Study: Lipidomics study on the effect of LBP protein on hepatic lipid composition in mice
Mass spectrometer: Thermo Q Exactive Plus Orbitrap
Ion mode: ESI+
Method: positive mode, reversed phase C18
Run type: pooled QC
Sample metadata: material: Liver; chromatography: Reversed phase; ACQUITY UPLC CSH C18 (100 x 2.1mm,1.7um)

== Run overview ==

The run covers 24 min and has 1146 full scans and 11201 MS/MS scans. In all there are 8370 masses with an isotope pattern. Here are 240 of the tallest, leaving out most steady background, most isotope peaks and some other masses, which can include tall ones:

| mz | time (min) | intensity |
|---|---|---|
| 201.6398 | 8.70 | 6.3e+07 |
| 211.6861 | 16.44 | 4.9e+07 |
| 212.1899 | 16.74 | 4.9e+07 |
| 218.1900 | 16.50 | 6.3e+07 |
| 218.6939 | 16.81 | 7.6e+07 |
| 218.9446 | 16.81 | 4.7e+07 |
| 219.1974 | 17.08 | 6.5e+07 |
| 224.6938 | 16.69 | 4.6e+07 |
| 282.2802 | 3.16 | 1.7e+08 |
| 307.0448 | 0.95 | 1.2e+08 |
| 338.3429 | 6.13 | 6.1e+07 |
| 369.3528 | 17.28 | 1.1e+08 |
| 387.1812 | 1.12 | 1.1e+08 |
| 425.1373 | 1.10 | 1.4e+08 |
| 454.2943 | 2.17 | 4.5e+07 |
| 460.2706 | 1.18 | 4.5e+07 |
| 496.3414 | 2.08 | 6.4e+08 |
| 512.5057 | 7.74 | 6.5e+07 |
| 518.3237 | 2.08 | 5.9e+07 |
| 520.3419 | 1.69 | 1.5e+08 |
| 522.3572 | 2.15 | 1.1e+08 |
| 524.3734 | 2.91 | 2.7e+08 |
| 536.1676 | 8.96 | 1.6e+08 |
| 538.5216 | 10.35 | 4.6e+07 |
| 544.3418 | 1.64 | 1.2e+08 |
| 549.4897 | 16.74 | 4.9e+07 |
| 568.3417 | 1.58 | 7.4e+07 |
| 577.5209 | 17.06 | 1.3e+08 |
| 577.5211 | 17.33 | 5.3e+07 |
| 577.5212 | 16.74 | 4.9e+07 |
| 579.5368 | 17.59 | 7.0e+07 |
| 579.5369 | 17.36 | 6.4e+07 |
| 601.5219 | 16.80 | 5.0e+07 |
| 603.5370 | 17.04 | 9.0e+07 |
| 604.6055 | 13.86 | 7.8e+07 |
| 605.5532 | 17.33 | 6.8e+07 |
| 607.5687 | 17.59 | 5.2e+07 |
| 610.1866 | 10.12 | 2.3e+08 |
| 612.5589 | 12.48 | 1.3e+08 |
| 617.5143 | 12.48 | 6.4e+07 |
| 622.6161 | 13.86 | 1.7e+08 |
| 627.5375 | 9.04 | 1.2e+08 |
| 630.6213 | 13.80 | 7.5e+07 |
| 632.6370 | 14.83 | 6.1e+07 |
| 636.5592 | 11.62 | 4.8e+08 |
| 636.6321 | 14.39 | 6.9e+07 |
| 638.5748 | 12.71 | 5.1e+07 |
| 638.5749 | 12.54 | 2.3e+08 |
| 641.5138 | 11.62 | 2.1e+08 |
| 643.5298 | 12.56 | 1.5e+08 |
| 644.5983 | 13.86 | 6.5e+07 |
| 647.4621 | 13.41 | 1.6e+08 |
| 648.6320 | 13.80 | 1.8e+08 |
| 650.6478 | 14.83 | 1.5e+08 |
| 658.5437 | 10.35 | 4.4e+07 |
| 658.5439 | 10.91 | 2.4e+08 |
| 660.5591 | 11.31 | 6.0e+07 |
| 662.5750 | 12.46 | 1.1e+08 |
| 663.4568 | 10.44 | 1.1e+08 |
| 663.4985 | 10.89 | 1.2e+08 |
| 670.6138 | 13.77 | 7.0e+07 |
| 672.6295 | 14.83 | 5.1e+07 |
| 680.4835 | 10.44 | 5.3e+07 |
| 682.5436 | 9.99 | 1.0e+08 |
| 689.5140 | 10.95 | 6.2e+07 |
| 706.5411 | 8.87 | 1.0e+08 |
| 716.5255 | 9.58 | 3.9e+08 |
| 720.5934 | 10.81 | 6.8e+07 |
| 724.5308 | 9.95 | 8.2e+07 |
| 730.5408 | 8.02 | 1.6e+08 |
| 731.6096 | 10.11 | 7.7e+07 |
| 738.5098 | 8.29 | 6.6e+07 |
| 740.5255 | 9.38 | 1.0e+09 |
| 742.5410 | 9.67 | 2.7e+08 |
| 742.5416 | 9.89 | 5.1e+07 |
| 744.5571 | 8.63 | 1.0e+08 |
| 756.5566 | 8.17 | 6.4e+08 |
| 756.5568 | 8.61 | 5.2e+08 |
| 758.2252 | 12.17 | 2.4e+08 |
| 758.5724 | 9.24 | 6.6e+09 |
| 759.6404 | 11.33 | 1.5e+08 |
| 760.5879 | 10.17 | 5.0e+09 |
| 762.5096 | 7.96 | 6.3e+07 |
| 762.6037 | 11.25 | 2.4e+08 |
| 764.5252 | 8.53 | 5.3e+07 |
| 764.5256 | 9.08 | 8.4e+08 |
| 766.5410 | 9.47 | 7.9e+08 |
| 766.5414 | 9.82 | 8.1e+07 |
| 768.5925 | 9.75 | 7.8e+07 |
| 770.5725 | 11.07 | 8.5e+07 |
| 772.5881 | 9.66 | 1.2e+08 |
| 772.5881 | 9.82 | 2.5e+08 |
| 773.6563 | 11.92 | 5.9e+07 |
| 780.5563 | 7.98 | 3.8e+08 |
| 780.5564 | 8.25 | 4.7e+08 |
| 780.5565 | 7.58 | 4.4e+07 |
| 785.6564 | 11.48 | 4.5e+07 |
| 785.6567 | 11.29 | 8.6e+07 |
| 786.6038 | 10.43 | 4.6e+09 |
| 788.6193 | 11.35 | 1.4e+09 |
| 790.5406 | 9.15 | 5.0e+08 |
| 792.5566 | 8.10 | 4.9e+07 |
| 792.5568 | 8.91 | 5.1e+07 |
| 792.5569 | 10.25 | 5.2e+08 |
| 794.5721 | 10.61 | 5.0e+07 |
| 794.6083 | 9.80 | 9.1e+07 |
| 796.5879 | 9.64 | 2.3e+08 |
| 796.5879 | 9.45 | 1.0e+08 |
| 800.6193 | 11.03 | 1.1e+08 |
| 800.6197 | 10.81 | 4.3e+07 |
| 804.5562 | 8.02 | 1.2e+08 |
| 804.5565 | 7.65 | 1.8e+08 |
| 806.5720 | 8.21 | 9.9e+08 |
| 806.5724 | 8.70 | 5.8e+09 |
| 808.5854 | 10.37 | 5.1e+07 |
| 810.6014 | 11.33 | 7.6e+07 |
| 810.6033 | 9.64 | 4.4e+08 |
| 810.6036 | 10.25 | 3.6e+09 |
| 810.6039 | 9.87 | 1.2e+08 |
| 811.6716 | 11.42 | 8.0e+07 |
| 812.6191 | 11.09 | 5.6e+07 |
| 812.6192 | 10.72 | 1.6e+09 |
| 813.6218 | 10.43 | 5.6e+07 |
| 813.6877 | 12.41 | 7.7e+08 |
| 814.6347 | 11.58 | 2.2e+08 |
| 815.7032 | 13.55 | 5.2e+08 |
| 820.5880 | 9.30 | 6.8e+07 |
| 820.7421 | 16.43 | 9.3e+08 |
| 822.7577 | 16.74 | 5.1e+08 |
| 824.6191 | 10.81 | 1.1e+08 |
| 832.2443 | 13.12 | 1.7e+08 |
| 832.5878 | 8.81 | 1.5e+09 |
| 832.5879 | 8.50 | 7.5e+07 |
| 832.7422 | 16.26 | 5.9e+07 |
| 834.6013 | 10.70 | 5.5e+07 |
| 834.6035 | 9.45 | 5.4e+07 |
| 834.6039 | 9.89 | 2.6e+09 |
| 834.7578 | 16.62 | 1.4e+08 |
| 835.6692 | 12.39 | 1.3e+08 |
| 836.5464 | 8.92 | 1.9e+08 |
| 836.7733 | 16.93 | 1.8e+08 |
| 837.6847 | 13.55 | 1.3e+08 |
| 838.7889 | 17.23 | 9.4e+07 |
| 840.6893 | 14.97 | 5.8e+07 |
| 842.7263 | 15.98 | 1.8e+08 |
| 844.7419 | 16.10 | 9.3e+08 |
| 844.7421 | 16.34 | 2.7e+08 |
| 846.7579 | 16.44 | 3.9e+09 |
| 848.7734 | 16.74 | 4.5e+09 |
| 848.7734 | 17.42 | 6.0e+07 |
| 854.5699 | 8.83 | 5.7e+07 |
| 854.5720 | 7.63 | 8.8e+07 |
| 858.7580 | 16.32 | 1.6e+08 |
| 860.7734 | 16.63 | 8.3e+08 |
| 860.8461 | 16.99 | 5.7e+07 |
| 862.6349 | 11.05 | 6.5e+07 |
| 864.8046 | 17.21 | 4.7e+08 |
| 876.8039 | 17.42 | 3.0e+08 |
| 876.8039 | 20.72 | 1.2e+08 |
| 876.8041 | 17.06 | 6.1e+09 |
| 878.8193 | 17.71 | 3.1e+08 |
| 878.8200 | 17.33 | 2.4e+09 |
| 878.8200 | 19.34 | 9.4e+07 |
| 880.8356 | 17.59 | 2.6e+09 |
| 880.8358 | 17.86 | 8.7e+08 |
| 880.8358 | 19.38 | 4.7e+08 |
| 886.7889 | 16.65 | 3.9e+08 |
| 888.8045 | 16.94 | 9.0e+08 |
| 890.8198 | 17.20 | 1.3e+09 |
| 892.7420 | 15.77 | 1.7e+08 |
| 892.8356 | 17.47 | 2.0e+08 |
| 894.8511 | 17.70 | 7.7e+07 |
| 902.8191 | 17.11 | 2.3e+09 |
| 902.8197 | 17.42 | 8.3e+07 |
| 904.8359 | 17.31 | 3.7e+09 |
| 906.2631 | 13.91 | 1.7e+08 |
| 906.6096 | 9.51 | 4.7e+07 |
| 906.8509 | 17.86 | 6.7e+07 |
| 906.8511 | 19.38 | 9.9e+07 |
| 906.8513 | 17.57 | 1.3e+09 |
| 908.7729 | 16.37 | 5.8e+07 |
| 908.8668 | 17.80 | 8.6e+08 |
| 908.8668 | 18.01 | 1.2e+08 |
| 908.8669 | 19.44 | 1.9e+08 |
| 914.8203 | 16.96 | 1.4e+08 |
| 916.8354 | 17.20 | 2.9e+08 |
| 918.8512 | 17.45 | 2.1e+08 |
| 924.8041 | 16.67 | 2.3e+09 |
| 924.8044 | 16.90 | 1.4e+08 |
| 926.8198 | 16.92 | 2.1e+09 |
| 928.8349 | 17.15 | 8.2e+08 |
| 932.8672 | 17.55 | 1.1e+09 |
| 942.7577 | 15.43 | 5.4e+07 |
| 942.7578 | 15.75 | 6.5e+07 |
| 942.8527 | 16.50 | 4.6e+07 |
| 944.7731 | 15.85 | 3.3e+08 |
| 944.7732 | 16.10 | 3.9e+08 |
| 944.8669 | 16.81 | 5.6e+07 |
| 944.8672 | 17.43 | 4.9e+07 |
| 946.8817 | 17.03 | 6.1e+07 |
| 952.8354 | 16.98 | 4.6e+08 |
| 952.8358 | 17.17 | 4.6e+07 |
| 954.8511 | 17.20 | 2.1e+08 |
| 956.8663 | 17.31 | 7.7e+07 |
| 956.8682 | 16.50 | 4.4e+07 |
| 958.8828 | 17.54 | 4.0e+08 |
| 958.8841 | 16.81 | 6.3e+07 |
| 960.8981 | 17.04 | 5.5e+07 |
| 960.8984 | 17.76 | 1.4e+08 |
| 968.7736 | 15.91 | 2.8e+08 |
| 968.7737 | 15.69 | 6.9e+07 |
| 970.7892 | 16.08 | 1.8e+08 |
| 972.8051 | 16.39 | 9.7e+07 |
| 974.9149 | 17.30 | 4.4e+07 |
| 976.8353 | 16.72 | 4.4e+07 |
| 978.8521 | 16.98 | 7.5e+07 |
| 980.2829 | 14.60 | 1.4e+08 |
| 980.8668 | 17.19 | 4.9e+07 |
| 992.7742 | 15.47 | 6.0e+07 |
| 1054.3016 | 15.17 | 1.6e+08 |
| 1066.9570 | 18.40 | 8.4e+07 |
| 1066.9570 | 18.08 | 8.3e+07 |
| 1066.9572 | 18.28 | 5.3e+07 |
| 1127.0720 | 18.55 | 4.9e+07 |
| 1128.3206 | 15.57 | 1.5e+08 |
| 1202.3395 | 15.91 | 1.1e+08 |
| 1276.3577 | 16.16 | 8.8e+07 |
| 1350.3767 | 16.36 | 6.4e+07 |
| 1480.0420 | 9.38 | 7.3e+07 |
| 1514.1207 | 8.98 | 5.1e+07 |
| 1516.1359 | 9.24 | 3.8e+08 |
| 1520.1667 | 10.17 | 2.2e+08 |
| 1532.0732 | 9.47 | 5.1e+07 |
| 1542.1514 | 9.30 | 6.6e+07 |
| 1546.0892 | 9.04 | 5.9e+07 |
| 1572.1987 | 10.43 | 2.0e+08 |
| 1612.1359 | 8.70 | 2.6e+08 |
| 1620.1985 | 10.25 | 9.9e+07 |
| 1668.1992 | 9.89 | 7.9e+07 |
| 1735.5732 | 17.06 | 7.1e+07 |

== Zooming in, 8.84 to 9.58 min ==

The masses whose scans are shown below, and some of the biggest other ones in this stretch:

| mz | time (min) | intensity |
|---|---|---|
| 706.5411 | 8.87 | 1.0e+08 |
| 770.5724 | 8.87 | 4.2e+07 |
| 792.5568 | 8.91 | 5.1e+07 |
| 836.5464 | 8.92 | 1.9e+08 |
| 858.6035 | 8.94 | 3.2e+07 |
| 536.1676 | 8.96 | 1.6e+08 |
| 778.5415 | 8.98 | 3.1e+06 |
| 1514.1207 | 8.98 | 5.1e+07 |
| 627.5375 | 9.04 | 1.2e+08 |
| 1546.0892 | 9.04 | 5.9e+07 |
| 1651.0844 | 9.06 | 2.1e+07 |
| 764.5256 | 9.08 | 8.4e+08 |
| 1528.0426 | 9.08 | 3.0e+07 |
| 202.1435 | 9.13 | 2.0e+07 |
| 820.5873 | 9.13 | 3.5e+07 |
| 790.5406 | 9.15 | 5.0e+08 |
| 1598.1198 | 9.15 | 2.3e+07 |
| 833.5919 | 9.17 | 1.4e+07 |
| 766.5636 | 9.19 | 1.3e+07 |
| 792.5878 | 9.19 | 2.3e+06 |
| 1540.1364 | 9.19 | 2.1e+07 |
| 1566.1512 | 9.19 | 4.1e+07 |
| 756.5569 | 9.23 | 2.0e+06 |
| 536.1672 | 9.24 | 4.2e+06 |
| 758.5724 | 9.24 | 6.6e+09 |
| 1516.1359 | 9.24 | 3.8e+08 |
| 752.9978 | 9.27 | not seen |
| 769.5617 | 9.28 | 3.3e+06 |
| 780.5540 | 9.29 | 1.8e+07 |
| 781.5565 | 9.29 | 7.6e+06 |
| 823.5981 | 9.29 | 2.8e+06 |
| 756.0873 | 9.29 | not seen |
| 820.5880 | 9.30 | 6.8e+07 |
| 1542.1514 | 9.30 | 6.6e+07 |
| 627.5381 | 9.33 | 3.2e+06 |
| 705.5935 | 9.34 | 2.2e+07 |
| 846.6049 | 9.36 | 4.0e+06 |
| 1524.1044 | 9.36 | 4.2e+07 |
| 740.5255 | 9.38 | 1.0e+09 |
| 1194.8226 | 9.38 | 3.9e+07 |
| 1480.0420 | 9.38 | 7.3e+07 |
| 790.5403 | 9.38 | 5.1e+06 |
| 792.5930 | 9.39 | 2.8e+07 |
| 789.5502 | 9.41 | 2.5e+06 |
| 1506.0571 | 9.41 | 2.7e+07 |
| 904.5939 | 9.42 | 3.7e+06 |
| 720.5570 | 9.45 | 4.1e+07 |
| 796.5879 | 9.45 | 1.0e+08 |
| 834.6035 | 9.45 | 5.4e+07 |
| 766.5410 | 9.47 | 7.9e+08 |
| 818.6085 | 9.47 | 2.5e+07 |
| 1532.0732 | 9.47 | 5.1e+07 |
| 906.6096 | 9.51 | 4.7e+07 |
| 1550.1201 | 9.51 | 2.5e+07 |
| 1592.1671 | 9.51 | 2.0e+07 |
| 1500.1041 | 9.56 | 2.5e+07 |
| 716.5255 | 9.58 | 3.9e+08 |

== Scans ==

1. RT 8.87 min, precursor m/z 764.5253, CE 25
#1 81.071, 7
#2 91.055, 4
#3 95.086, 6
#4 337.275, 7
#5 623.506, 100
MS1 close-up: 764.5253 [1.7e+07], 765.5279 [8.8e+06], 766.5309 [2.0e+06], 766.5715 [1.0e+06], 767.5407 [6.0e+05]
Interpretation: Lipid: PE 38:6 (C43H74NO8P, [M+H]+).
Peaks: 95.086 C7H11+; 91.055 C7H7+; 81.071 C6H9+

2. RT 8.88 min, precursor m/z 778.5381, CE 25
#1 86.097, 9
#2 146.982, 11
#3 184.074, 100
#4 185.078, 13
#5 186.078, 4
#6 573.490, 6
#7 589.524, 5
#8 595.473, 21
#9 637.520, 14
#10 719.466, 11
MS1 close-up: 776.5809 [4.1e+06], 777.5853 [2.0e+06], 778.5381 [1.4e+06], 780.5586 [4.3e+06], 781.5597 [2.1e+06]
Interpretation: Composition C42H78NNaO8P+; not identified further. Estimated probability 0.97. Class: Glycerophospholipids. Another ion of the same compound would help confirm this.
Peaks: 719.466 C39H69NaO8P+; 637.520 C40H70NaO4+; 589.524 C38H69O4+; 573.490 C35H66NaO4+; 146.982 C2H5NaO4P+; 86.097 C5H12N+

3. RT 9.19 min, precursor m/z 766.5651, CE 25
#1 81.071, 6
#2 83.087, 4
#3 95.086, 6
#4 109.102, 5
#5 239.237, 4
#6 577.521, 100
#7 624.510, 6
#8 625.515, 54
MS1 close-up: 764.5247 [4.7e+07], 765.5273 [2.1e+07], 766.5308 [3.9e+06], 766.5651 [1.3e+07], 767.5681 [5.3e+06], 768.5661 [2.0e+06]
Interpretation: phosphatidylglycerol (or its isomer BMP); PG 34:1; C40H77O10P; [M+NH4]+.
Peaks: 109.102 C8H13+; 95.086 C7H11+; 83.087 C6H11+; 81.071 C6H9+

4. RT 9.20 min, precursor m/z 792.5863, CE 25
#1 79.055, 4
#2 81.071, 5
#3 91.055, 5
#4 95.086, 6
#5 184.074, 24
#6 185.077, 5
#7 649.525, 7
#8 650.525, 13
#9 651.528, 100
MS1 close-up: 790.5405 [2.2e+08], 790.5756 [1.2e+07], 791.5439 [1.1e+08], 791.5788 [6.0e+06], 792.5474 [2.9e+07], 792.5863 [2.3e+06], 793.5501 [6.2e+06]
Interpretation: By mass alone: 95.086 C7H11+, 81.071 C6H9+. No confident formula. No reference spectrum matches. The spectrum may be mixed.

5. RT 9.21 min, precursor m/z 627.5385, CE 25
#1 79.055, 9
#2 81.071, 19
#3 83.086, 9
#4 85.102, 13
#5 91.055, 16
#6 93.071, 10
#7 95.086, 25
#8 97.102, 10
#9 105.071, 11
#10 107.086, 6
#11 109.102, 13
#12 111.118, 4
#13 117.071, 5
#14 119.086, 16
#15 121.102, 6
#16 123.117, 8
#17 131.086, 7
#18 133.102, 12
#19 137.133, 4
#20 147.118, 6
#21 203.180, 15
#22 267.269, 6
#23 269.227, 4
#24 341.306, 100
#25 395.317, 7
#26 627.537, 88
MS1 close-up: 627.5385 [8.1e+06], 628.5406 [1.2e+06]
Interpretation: Composition C41H71O4+; not identified further. Estimated probability 0.96. Class: Glycerolipids.
Peaks: 627.537 C41H71O4+ (precursor); 395.317 C24H43O4+; 267.269 C18H35O+; 203.180 C15H23+; 147.118 C11H15+; 137.133 C10H17+; 133.102 C10H13+; 131.086 C10H11+; 123.117 C9H15+; 121.102 C9H13+; 119.086 C9H11+; 117.071 C9H9+; 111.118 C8H15+; 109.102 C8H13+; 107.086 C8H11+; 105.071 C8H9+; 97.102 C7H13+; 95.086 C7H11+; 93.071 C7H9+; 91.055 C7H7+; 85.102 C6H13+; 83.086 C6H11+; 81.071 C6H9+; 79.055 C6H7+

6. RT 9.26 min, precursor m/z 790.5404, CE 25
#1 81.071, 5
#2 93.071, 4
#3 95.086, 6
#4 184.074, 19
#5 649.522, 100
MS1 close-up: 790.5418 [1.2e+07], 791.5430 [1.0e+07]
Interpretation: Composition C45H77NO8P+; not identified further.

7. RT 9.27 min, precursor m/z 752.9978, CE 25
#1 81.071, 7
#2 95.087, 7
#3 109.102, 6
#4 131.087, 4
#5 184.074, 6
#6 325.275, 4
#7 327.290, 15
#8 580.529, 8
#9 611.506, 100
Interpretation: By mass alone: 109.102 C8H13+, 95.087 C7H11+, 81.071 C6H9+. No confident formula. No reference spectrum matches.

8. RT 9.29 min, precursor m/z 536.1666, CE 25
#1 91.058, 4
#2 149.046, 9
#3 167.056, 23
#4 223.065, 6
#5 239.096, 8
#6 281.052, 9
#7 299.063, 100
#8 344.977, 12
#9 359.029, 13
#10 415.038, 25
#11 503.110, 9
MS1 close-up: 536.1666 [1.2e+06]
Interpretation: Likely siloxane background ion. Estimated probability 0.95.

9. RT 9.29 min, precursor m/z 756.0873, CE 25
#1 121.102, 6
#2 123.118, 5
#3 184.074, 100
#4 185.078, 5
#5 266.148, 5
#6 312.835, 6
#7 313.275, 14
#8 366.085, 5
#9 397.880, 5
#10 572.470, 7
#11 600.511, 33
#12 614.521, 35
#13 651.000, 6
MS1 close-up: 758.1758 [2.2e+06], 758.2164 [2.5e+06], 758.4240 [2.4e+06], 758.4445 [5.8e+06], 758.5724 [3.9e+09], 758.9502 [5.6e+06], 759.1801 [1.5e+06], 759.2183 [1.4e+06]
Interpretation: By mass alone: 123.118 C9H15+, 121.102 C9H13+. No confident formula. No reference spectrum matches.

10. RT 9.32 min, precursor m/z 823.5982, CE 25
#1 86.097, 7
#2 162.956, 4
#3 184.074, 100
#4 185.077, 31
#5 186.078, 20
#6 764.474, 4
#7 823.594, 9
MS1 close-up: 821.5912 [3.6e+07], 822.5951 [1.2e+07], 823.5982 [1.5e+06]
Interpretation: Probably PC 38:6, C46H80NO8P, as [M+NH4]+. Estimated probability 0.83.
Peaks: 823.594 C46H84N2O8P+ (precursor); 184.074 C5H15NO4P+; 86.097 C5H12N+

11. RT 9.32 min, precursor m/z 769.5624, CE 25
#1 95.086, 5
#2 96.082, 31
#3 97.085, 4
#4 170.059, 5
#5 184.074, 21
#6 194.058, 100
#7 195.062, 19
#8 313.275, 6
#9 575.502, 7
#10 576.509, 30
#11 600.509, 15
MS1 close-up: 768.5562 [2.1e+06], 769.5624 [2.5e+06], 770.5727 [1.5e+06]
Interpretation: Ion formula probably C43H79NO8P+. The selected precursor is its M+1 isotope peak. Estimated probability 0.78.

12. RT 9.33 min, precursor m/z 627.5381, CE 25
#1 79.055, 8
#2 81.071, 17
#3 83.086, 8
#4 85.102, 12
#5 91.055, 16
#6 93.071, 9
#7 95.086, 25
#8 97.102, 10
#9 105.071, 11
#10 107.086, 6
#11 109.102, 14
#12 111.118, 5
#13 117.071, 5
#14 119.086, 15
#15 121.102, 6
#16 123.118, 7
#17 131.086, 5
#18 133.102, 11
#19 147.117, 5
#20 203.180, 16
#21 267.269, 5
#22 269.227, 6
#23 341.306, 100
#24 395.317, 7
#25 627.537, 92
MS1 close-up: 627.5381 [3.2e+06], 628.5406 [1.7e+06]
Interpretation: Ion formula probably C41H71O4+. Estimated probability 0.51.
Peaks: 627.537 C41H71O4+ (precursor); 267.269 C18H35O+; 203.180 C15H23+; 147.117 C11H15+; 133.102 C10H13+; 131.086 C10H11+; 123.118 C9H15+; 121.102 C9H13+; 119.086 C9H11+; 117.071 C9H9+; 111.118 C8H15+; 109.102 C8H13+; 107.086 C8H11+; 105.071 C8H9+; 97.102 C7H13+; 95.086 C7H11+; 93.071 C7H9+; 91.055 C7H7+; 85.102 C6H13+; 83.086 C6H11+; 81.071 C6H9+; 79.055 C6H7+

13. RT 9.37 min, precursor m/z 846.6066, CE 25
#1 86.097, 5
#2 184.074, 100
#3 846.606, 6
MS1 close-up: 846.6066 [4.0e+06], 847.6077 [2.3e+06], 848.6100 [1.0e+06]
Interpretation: Likely formula C49H84NO8P ([M+H]+, ion C49H85NO8P+). Estimated probability 0.81. Class: Glycerophospholipids.
Peaks: 846.606 C49H85NO8P+ (precursor); 184.074 C5H15NO4P+; 86.097 C5H12N+

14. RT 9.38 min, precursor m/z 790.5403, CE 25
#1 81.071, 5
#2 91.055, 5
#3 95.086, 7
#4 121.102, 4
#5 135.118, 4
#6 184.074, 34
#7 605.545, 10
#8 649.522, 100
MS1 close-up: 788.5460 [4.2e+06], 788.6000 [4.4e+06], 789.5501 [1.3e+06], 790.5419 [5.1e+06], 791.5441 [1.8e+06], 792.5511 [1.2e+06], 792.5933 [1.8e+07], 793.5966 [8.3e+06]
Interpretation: Composition C45H77NO8P+; not identified further.

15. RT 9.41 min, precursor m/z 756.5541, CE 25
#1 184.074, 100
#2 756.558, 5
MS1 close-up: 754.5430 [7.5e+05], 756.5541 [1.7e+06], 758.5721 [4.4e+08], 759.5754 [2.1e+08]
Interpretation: Likely formula C42H78NO8P ([M+H]+, ion C42H79NO8P+). Estimated probability 0.93. Class: Glycerophospholipids.
Peaks: 756.558 C42H79NO8P+ (precursor); 184.074 C5H15NO4P+

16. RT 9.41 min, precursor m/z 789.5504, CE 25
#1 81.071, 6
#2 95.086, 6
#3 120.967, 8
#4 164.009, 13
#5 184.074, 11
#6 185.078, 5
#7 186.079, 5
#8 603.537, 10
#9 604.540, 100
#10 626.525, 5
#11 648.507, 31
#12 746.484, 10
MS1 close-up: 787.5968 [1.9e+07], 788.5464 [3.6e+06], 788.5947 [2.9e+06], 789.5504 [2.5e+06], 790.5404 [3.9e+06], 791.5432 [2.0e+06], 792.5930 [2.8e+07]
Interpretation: Probably PS 36:2, C42H78NO10P, as [M+H]+. The selected precursor is its M+1 isotope peak. Estimated probability 0.89.

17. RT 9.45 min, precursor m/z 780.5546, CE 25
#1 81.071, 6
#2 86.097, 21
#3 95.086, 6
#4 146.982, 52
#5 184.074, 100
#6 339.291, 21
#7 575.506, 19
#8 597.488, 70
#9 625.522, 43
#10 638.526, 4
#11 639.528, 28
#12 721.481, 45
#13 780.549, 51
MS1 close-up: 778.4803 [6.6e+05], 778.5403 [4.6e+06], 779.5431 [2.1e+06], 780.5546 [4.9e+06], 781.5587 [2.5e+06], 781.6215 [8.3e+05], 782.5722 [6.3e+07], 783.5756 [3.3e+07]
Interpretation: By mass alone: 95.086 C7H11+, 86.097 C5H12N+, 81.071 C6H9+. No confident formula. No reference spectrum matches.

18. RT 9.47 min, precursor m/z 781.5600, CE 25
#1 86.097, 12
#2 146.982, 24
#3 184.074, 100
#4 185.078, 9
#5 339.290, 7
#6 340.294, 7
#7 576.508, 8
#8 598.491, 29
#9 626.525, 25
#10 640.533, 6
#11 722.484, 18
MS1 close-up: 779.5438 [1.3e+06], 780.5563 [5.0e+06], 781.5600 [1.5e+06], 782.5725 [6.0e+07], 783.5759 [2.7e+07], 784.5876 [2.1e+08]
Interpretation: Lipid PC 36:5 (C44H78NO8P, [M+H]+); chains and positions are not fixed. The selected precursor is its M+1 isotope peak. Estimated probability 0.93.

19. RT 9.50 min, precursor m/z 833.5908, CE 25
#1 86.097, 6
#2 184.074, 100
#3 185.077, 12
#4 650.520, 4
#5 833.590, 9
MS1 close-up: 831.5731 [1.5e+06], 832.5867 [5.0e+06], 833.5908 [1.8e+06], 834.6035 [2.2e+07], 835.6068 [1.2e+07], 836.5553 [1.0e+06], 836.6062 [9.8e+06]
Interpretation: Lipid PC 40:7 (C48H82NO8P, [M+H]+); chains and positions are not fixed. The selected precursor is its M+1 isotope peak. Estimated probability 0.92.

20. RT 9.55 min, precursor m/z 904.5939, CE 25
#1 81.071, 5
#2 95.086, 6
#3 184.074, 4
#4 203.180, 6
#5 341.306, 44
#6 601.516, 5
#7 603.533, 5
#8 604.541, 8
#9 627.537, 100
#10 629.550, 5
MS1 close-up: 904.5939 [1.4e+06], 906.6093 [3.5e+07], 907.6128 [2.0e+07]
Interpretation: Ion formula probably C45H88NNaO13P+. Another ion of the same compound would help confirm this. Estimated probability 0.57.
Peaks: 629.550 C39H74NaO4+; 627.537 C39H72NaO4+; 203.180 C15H23+; 95.086 C7H11+; 81.071 C6H9+

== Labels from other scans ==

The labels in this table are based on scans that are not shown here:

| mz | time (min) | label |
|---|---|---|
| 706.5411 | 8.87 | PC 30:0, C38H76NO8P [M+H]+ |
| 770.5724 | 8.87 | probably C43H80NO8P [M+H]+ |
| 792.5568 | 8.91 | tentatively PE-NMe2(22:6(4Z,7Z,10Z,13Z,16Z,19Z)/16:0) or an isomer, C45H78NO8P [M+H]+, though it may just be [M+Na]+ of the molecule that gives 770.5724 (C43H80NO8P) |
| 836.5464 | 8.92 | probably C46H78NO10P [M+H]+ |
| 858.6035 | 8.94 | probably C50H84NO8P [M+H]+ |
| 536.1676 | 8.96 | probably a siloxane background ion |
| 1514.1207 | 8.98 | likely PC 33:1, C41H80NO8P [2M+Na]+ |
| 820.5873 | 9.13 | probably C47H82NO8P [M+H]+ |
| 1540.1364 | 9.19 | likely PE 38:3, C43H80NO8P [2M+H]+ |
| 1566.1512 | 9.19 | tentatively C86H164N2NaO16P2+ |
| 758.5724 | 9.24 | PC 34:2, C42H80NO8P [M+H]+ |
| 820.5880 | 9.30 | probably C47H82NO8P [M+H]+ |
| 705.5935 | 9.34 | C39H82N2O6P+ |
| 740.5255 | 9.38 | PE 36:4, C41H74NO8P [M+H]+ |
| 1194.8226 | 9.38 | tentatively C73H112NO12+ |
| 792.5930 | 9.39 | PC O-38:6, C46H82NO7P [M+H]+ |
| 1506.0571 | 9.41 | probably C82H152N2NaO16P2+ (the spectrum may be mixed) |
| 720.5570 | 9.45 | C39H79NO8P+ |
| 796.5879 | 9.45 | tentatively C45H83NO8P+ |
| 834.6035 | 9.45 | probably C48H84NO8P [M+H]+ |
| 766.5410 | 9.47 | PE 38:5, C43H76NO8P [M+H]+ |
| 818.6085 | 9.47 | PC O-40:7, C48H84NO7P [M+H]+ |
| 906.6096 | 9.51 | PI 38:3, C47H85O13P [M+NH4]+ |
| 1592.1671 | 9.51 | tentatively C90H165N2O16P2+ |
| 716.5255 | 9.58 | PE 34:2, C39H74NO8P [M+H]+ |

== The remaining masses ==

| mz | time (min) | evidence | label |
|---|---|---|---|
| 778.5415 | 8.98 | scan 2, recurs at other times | probably C42H78NNaO8P+ (perhaps background, or a peak's tail) |
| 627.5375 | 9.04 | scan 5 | C41H71O4+ |
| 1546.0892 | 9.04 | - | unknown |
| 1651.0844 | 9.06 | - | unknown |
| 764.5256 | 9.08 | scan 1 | PE 38:6, C43H74NO8P [M+H]+ |
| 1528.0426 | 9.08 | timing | probably [2M+H]+ of the molecule that gives 764.5256 (PE 38:6) |
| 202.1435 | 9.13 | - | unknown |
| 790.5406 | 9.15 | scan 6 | probably C45H77NO8P+ |
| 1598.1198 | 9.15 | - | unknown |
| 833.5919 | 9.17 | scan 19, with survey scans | probably an isotope peak of 832.5874 |
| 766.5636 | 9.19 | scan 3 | PG 34:1 or its isomer BMP, C40H77O10P [M+NH4]+ |
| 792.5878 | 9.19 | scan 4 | unknown |
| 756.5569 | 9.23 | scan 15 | probably C42H78NO8P [M+H]+ |
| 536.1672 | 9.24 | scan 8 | probably a siloxane background ion |
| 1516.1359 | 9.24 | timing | probably [2M+H]+ of the molecule that gives 758.5724 (PC 34:2) |
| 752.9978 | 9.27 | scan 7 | unknown |
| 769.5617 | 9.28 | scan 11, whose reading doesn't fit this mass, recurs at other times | unknown (perhaps background, or a peak's tail) |
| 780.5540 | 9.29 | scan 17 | unknown |
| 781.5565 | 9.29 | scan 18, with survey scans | probably an isotope peak of 780.5540 |
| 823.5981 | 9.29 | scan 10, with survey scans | probably an isotope peak of 820.5880, and not the ion that its scan alone suggests |
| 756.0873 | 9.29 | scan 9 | unknown |
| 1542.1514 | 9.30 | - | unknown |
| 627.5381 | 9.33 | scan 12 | tentatively C41H71O4+ |
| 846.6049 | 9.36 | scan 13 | probably C49H84NO8P [M+H]+ |
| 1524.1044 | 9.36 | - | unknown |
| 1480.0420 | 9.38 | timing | probably [2M+H]+ of the molecule that gives 740.5255 (PE 36:4) |
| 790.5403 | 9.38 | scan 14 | probably C45H77NO8P+ |
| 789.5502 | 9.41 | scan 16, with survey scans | probably an isotope peak of 788.5456 |
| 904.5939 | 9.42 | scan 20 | tentatively C45H88NNaO13P+ |
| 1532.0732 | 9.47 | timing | probably [2M+H]+ of the molecule that gives 766.5410 (PE 38:5) |
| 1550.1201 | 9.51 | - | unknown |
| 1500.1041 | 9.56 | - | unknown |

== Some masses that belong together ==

- At 9.08 min, 2 masses probably come from one molecule, PE 38:6 (C43H74NO8P): 764.5256 [M+H]+ and 1528.0426 [2M+H]+.
- At 9.24 min, 2 masses probably come from one molecule, PC 34:2 (C42H80NO8P): 758.5724 [M+H]+ and 1516.1359 [2M+H]+.
- At 9.38 min, 2 masses probably come from one molecule, PE 36:4 (C41H74NO8P): 740.5255 [M+H]+ and 1480.0420 [2M+H]+.
- At 9.47 min, 2 masses probably come from one molecule, PE 38:5 (C43H76NO8P): 766.5410 [M+H]+ and 1532.0732 [2M+H]+.